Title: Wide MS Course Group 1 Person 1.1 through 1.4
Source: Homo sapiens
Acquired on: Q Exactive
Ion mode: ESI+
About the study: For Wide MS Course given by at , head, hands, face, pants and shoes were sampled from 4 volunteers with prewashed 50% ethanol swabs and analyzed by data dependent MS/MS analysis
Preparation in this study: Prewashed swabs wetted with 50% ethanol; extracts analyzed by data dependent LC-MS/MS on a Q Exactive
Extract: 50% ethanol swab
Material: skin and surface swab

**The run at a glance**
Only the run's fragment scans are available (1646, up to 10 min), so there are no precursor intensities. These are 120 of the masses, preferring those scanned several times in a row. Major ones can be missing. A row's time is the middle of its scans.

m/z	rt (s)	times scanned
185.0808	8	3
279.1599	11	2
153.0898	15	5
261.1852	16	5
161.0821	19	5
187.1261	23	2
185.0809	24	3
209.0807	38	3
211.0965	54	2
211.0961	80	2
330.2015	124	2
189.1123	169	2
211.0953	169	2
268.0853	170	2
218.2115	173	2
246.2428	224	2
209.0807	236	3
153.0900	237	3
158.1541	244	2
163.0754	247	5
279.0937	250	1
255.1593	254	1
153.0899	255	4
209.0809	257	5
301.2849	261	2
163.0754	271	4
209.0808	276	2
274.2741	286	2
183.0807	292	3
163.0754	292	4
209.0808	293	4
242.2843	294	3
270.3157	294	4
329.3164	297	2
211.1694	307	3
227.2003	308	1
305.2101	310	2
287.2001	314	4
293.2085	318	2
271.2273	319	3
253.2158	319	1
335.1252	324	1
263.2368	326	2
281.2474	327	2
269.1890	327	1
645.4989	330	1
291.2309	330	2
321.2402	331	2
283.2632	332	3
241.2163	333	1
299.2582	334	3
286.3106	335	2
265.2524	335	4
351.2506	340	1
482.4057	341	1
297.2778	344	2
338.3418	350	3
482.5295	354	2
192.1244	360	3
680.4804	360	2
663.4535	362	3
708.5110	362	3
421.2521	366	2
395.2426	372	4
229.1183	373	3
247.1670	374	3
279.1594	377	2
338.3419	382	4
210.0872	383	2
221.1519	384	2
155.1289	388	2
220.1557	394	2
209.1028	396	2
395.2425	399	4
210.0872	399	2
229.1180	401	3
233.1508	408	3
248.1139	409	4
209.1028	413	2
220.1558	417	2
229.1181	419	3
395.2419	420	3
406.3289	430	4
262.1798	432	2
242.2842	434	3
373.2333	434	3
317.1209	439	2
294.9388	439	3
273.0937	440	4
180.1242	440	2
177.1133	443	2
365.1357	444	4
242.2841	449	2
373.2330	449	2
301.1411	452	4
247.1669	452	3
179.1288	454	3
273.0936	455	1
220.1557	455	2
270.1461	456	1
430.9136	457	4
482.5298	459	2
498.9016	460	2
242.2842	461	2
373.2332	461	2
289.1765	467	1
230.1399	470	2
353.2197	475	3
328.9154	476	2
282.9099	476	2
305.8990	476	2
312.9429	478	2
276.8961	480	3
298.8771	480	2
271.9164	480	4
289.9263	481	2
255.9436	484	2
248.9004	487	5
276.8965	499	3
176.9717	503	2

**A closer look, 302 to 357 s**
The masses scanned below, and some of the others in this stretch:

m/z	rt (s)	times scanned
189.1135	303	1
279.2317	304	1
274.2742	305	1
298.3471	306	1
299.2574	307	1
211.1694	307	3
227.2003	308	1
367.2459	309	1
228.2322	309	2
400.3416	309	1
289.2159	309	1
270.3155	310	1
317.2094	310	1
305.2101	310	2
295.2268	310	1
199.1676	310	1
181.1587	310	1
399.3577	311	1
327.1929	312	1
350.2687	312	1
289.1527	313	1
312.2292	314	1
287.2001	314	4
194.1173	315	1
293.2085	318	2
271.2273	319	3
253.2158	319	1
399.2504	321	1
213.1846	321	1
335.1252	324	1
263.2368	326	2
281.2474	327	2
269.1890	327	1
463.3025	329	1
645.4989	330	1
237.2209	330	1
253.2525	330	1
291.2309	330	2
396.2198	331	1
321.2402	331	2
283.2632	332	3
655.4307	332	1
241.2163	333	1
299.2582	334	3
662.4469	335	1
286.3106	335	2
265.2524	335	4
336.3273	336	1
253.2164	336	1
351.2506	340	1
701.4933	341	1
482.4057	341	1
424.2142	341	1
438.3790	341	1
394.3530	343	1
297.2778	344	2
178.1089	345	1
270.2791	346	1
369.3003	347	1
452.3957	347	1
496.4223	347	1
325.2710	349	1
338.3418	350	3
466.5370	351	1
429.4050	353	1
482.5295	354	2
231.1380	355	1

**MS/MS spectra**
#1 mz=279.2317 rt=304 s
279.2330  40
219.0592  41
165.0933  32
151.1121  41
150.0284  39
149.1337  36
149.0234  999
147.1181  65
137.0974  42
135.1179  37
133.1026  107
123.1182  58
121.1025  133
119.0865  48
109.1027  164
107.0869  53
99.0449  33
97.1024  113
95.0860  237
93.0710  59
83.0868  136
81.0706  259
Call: The ion is C18H31O2+.

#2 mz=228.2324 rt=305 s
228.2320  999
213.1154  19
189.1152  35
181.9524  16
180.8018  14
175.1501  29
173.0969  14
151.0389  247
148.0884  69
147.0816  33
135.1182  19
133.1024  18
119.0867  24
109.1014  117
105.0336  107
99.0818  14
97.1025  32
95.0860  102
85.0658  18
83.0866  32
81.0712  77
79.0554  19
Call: Best ion formula, uncertain: C14H30NO+. A better scan would help confirm this.

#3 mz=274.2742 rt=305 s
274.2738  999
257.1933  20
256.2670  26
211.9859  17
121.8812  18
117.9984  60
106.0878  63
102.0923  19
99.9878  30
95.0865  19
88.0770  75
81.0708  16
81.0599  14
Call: The ion is C16H36NO2+.

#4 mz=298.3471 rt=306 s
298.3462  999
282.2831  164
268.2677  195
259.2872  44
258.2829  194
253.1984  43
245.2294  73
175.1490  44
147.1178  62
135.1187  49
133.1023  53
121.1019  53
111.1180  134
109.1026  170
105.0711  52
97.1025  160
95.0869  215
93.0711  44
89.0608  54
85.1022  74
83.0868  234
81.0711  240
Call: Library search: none. No confident formula. Fragments with one fitting formula: 93.0711 C7H9+, 89.0608 C4H9O2+, 85.1022 C6H13+, 83.0868 C6H11+, 81.0711 C6H9+. Commonly read as 89.0608 (polyethylene glycol unit), though other structures fit.

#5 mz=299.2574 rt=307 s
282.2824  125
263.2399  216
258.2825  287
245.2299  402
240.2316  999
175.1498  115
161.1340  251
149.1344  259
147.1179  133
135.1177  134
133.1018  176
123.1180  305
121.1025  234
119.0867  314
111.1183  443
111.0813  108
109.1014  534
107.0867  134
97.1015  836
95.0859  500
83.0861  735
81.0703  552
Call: C18H35O3+; most likely C18H34O3 as [M+H]+. No structure assigned. Confidence 0.77.
Peak formulas, by exact mass: 81.0703 = C6H9+ | 83.0861 = C6H11+ | 95.0859 = C7H11+ | 97.1015 = C7H13+ | 107.0867 = C8H11+ | 109.1014 = C8H13+ (C10H22O3 lost) | 111.0813 = C7H11O+ (C11H24O2 lost) | 119.0867 = C9H11+ | 121.1025 = C9H13+ | 123.1180 = C9H15+ (C9H20O3 lost) | 133.1018 = C10H13+ | 135.1177 = C10H15+ | 147.1179 = C11H15+
Chance of each structure for C18H34O3 [M+H]+: FA 18:1+1O, CCCCCCCCC1OC1CCCCCCCC(=O)O, p=30% | 10-Oxooctadecanoic acid, CCCCCCCCC(=O)CCCCCCCCC(=O)O, p=5% | 12-Oxooctadecanoic acid, CCCCCCC(=O)CCCCCCCCCCC(=O)O, p=4% | something else, p=61%

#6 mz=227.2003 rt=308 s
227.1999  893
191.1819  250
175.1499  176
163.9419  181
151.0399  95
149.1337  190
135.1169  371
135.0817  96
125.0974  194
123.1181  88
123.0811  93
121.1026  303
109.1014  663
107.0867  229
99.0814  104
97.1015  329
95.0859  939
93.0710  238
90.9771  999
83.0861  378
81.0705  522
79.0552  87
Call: C14H27O2+; most likely C14H26O2 as [M+H]+. No structure assigned. Confidence 0.97.
Peak formulas, by exact mass: 79.0552 = C6H7+ | 81.0705 = C6H9+ (C8H18O2 lost) | 83.0861 = C6H11+ (C8H16O2 lost) | 93.0710 = C7H9+ | 95.0859 = C7H11+ (C7H16O2 lost) | 97.1015 = C7H13+ (C7H14O2 lost) | 99.0814 = C6H11O+ (C8H16O lost) | 107.0867 = C8H11+ | 109.1014 = C8H13+ (C6H14O2 lost) | 123.0811 = C8H11O+ | 123.1181 = C9H15+ (C5H12O2 lost) | 125.0974 = C8H13O+ (C6H14O lost) | 149.1337 = C11H17+ | 227.1999 = C14H27O2+ precursor

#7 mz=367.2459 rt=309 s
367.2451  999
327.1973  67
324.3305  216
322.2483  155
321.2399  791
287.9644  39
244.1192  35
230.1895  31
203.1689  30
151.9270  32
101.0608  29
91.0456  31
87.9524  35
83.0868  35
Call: [M+Na]+ of C19H36O5; probably bempedoic acid, CC(C)(CCCCCC(O)CCCCCC(C)(C)C(=O)O)C(=O)O or a near isomer. Confidence 0.80.
Peak formulas, by exact mass: 83.0868 = C6H11+ | 321.2399 = C18H34NaO3+ (CH2O2 lost) | 367.2451 = C19H36NaO5+ precursor

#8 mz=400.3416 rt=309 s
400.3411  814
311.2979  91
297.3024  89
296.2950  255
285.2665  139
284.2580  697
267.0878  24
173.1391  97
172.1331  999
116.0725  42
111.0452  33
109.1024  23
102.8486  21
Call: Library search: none. Ranked ion formulas (unconfirmed): C23H46NO4+ 0.85. Under C23H46NO4+: peaks explained: 296.2950 C19H38NO+, 284.2580 C17H34NO2+, 172.1331 C9H18NO2+.

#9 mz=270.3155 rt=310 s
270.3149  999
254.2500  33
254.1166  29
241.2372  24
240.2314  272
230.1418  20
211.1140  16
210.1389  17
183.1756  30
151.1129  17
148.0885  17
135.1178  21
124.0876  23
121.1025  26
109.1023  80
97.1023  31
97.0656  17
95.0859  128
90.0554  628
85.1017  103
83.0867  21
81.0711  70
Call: Best ion formula, uncertain: C18H40N+. This spectrum alone may not be enough to confirm it.

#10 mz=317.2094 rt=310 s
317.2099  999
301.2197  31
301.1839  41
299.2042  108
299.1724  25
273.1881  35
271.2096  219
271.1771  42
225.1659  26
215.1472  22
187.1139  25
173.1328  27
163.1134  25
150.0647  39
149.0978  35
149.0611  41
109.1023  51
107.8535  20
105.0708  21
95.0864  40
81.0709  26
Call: Best ion formula, uncertain: C20H29O3+. A better scan would help confirm this.

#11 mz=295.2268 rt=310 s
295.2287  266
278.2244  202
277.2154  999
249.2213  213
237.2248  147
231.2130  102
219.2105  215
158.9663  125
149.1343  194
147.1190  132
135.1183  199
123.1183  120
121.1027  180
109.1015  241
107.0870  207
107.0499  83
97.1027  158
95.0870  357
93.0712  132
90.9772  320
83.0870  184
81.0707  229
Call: The ion is C18H31O3+.

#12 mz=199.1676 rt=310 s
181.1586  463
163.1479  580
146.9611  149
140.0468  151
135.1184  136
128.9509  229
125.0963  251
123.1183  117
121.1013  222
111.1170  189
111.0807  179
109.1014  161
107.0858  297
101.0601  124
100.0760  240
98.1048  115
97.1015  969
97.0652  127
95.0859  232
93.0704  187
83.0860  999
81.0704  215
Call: C12H23O2+; most likely C12H22O2 as [M+H]+. No structure assigned. Confidence 0.81.
Peak formulas, by exact mass: 81.0704 = C6H9+ (C6H14O2 lost) | 83.0860 = C6H11+ (C6H12O2 lost) | 93.0704 = C7H9+ | 95.0859 = C7H11+ (C5H12O2 lost) | 97.0652 = C6H9O+ (C6H14O lost) | 97.1015 = C7H13+ (C5H10O2 lost) | 101.0601 = C5H9O2+ (C7H14 lost) | 107.0858 = C8H11+ | 109.1014 = C8H13+ (C4H10O2 lost) | 111.0807 = C7H11O+ (C5H12O lost) | 111.1170 = C8H15+ (C4H8O2 lost) | 121.1013 = C9H13+ | 125.0963 = C8H13O+ (C4H10O lost) | 163.1479 = C12H19+ (2 H2O lost) | 181.1586 = C12H21O+ (H2O lost)

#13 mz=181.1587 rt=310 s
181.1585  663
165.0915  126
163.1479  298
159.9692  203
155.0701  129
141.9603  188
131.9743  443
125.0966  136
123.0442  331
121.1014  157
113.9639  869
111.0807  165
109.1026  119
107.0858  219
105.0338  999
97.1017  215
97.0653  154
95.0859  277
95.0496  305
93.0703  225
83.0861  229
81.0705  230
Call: Elutes with scan 12, and the two masses fit one molecule, C12H22O2, as [M+H]+ there and [M+H-H2O]+ here. That would make the ion C12H21O+.

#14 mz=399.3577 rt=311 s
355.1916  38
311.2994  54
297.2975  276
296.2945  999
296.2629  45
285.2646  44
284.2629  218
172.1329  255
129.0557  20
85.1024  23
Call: [M+H]+ of C23H46N2O3; probably pendecamaine, CCCCCCCCCCCCCCCC(=O)NCCC[N+](C)(C)CC(=O)[O-] or a near isomer. Confidence 0.78. Likely class: Carboxylic acids and derivatives. A better scan would help confirm this.
Peak formulas, by exact mass: 172.1329 = C9H18NO2+ | 296.2945 = C19H38NO+ (C4H9NO2 lost)

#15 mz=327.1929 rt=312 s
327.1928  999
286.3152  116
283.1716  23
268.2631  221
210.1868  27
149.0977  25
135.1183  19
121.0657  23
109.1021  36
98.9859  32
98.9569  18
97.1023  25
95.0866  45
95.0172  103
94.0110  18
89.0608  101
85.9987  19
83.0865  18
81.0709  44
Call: Best ion formula, uncertain: C19H28NaO3+. This ion alone may not settle the call.

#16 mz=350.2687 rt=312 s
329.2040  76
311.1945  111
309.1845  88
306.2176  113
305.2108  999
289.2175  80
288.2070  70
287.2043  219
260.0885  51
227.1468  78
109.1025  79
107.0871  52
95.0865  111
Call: Best ion formula, uncertain: C21H36NO3+. Confidence 0.59.
Peak formulas, by exact mass: 95.0865 = C7H11+ | 109.1025 = C8H13+ | 289.2175 = C19H29O2+ (C2H7NO lost) | 305.2108 = C19H29O3+ (C2H7N lost)
Chance of each structure for C21H32O3 [M+NH4]+: oxymetholone, CC12CC(=CO)C(=O)CC1CCC1C2CCC2(C)C1CCC2(C)O, p=9% | Alfaxalone, CC(=O)C1CCC2C3CCC4CC(O)CCC4(C)C3C(=O)CC12C, p=4% | something else, p=87%

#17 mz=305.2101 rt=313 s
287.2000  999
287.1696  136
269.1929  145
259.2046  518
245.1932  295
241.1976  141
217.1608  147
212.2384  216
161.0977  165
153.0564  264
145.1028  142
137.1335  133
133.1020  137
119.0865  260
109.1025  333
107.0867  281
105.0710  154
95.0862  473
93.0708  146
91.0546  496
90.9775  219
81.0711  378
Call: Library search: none. No confident formula. Losses from the precursor: H2O to 287.2000, CH2O2 to 259.2046. Fragments with one fitting formula: 137.1335 C10H17+, 133.1020 C10H13+, 107.0867 C8H11+, 105.0710 C8H9+, 95.0862 C7H11+, 93.0708 C7H9+, 91.0546 C7H7+, 81.0711 C6H9+. Commonly read as 91.0546 (benzyl or tropylium), though other structures fit.

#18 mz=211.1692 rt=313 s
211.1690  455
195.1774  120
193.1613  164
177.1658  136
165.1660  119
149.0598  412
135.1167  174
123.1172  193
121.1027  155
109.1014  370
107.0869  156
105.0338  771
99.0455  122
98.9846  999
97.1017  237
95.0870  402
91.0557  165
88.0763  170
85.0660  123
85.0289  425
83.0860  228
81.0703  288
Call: The ion is C13H23O2+. A better scan would help confirm this.

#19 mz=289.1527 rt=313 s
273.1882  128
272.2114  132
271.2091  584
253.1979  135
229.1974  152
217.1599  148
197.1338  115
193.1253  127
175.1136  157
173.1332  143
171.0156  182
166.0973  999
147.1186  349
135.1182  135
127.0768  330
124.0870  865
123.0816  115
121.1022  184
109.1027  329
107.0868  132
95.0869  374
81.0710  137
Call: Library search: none. No confident formula. Fragments with one fitting formula: 166.0973 C8H12N3O+, 124.0870 C6H10N3+, 123.0816 C8H11O+, 121.1022 C9H13+, 107.0868 C8H11+, 81.0710 C6H9+.

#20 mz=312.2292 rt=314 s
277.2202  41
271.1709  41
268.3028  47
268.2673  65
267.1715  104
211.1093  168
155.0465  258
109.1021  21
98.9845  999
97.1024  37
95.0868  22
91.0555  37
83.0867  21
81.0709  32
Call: Best ion formula, uncertain: C14H35NO4P+. Confidence 0.72. Likely class: Organic phosphoric acids and derivatives.
Peak formulas, by exact mass: 98.9845 = H4O4P+ | 155.0465 = C4H12O4P+ (C10H23N lost) | 211.1093 = C8H20O4P+ (C6H15N lost) | 267.1715 = C12H28O4P+ (C2H7N lost)
Chance of each structure for C14H31O4P [M+NH4]+: dibutyl hexyl phosphate, CCCCCCOP(=O)(OCCCC)OCCCC, p=11% | butyl ethyl octyl phosphate, CCCCCCCCOP(=O)(OCC)OCCCC, p=4% | something else, p=85%

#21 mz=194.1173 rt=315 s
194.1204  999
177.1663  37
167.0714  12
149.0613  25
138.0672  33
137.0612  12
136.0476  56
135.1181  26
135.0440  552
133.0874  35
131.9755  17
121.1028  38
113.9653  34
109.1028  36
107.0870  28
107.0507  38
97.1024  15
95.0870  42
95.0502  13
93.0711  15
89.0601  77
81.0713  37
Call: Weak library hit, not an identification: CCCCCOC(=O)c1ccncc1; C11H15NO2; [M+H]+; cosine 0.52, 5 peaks. Ranked ion formulas (unconfirmed): C11H16NO2+ 0.43. Losses from the precursor: C3H9N to 135.0440. Fragments with one fitting formula: 89.0601 C4H9O2+.

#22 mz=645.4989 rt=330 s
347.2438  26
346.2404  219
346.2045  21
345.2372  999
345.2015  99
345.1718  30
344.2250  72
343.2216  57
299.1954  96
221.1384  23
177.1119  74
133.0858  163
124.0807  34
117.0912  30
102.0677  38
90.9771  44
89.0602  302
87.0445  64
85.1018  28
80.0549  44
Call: Best ion formula, uncertain: C32H70NO11+. The selected precursor is its M+1 isotope peak.

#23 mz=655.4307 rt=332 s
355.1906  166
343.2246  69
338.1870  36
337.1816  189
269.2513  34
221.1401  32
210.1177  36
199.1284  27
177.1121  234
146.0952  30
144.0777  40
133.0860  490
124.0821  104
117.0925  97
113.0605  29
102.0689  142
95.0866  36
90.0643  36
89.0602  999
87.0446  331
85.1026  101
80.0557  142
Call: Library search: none. No confident formula. Fragments with one fitting formula: 89.0602 C4H9O2+, 87.0446 C4H7O2+. Commonly read as 89.0602 (polyethylene glycol unit), though other structures fit.

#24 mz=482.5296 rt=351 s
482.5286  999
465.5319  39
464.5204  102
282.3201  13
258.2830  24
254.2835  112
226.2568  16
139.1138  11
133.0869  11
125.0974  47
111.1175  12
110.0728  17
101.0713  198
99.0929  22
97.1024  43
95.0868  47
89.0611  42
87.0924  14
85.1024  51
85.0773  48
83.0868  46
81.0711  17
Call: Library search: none. No confident formula. Losses from the precursor: H2O to 464.5204. Fragments with one fitting formula: 133.0869 C6H13O3+, 125.0974 C8H13O+, 111.1175 C8H15+, 101.0713 C4H9N2O+, 99.0929 C5H11N2+, 97.1024 C7H13+, 87.0924 C4H11N2+, 85.1024 C6H13+.

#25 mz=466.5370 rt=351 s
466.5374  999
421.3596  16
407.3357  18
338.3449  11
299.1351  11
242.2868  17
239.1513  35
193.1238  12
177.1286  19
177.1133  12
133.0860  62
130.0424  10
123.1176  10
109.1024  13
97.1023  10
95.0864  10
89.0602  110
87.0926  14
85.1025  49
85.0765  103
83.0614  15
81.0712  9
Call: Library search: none. No confident formula. Fragments with one fitting formula: 123.1176 C9H15+, 109.1024 C8H13+, 97.1023 C7H13+, 95.0864 C7H11+, 89.0602 C4H9O2+, 87.0926 C4H11N2+, 85.0765 C4H9N2+, 83.0614 C4H7N2+. Commonly read as 89.0602 (polyethylene glycol unit), though other structures fit.

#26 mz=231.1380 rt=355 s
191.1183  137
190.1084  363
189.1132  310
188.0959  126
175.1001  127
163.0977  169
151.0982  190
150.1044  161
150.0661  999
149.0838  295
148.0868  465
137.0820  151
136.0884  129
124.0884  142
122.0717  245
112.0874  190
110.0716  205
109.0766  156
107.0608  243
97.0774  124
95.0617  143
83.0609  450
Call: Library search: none. No confident formula. Fragments with one fitting formula: 109.0766 C6H9N2+, 83.0609 C4H7N2+.

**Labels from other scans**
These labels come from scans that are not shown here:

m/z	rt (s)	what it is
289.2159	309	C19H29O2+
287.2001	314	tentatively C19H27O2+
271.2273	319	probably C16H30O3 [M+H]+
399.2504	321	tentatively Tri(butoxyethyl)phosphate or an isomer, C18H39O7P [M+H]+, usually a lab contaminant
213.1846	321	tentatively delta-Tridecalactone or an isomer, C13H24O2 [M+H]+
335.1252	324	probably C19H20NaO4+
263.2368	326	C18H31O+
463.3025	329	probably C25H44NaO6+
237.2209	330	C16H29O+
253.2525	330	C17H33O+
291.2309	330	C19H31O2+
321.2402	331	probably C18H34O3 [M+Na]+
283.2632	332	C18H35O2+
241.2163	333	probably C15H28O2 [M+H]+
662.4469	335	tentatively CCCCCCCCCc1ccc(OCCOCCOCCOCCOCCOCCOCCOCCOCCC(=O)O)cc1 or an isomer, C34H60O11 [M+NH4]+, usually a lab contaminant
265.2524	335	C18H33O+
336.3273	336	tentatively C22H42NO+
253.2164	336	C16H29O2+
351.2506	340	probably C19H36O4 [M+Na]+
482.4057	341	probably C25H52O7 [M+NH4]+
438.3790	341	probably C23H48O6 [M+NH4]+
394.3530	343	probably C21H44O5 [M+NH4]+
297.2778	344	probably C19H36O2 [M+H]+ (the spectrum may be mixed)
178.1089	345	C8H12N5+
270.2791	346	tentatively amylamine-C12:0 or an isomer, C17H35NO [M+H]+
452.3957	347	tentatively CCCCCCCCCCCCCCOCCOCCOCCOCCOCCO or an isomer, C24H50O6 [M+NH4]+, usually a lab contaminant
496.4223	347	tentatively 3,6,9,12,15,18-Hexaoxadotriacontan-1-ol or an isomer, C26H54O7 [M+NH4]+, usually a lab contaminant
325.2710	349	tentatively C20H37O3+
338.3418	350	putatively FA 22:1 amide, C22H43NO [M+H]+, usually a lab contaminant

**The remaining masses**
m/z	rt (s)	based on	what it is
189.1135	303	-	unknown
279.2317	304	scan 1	probably C18H31O2+
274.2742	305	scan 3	probably C16H36NO2+
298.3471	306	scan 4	unknown
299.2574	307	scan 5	probably C18H34O3 [M+H]+
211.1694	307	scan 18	probably C13H23O2+
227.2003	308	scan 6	probably C14H26O2 [M+H]+
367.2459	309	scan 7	likely bempedoic acid or an isomer, C19H36O5 [M+Na]+
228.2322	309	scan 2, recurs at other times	tentatively C14H30NO+ (perhaps background, or a peak's tail)
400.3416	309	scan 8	unknown
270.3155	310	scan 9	tentatively C18H40N+
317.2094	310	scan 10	tentatively C20H29O3+
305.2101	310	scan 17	unknown
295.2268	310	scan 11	probably C18H31O3+
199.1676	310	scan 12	probably C12H22O2 [M+H]+
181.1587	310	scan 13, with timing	probably [M+H-H2O]+ of the molecule that gives 199.1676 (C12H22O2)
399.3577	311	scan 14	likely pendecamaine or an isomer, C23H46N2O3 [M+H]+, usually a lab contaminant
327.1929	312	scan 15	tentatively C19H28NaO3+
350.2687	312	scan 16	tentatively C21H36NO3+
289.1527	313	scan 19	unknown
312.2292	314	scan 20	tentatively C14H35NO4P+
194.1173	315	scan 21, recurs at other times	unknown (perhaps background, or a peak's tail)
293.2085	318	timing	probably [M+Na]+ of the molecule that gives 271.2273 (C16H30O3)
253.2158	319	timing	probably [M+H-H2O]+ of the molecule that gives 271.2273 (C16H30O3)
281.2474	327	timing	probably [M+H-H2O]+ of the molecule that gives 321.2402 (C18H34O3)
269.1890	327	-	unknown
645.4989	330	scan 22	perhaps an isotope peak of C32H70NO11+
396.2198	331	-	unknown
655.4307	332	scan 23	unknown
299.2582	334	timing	probably [M+H]+ of the molecule that gives 321.2402 (C18H34O3)
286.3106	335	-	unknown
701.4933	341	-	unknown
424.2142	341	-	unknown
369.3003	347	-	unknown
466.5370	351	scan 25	unknown
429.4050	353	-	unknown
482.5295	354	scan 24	unknown
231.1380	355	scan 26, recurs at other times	unknown (perhaps background, or a peak's tail)

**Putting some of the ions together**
- At 310 s, 2 masses probably come from one molecule, C12H22O2: 199.1676 [M+H]+ and 181.1587 [M+H-H2O]+.
- At 319 s, 3 masses probably come from one molecule, C16H30O3: 271.2273 [M+H]+, 293.2085 [M+Na]+ and 253.2158 [M+H-H2O]+.
- At 331 s, 3 masses probably come from one molecule, C18H34O3: 321.2402 [M+Na]+, 299.2582 [M+H]+ and 281.2474 [M+H-H2O]+.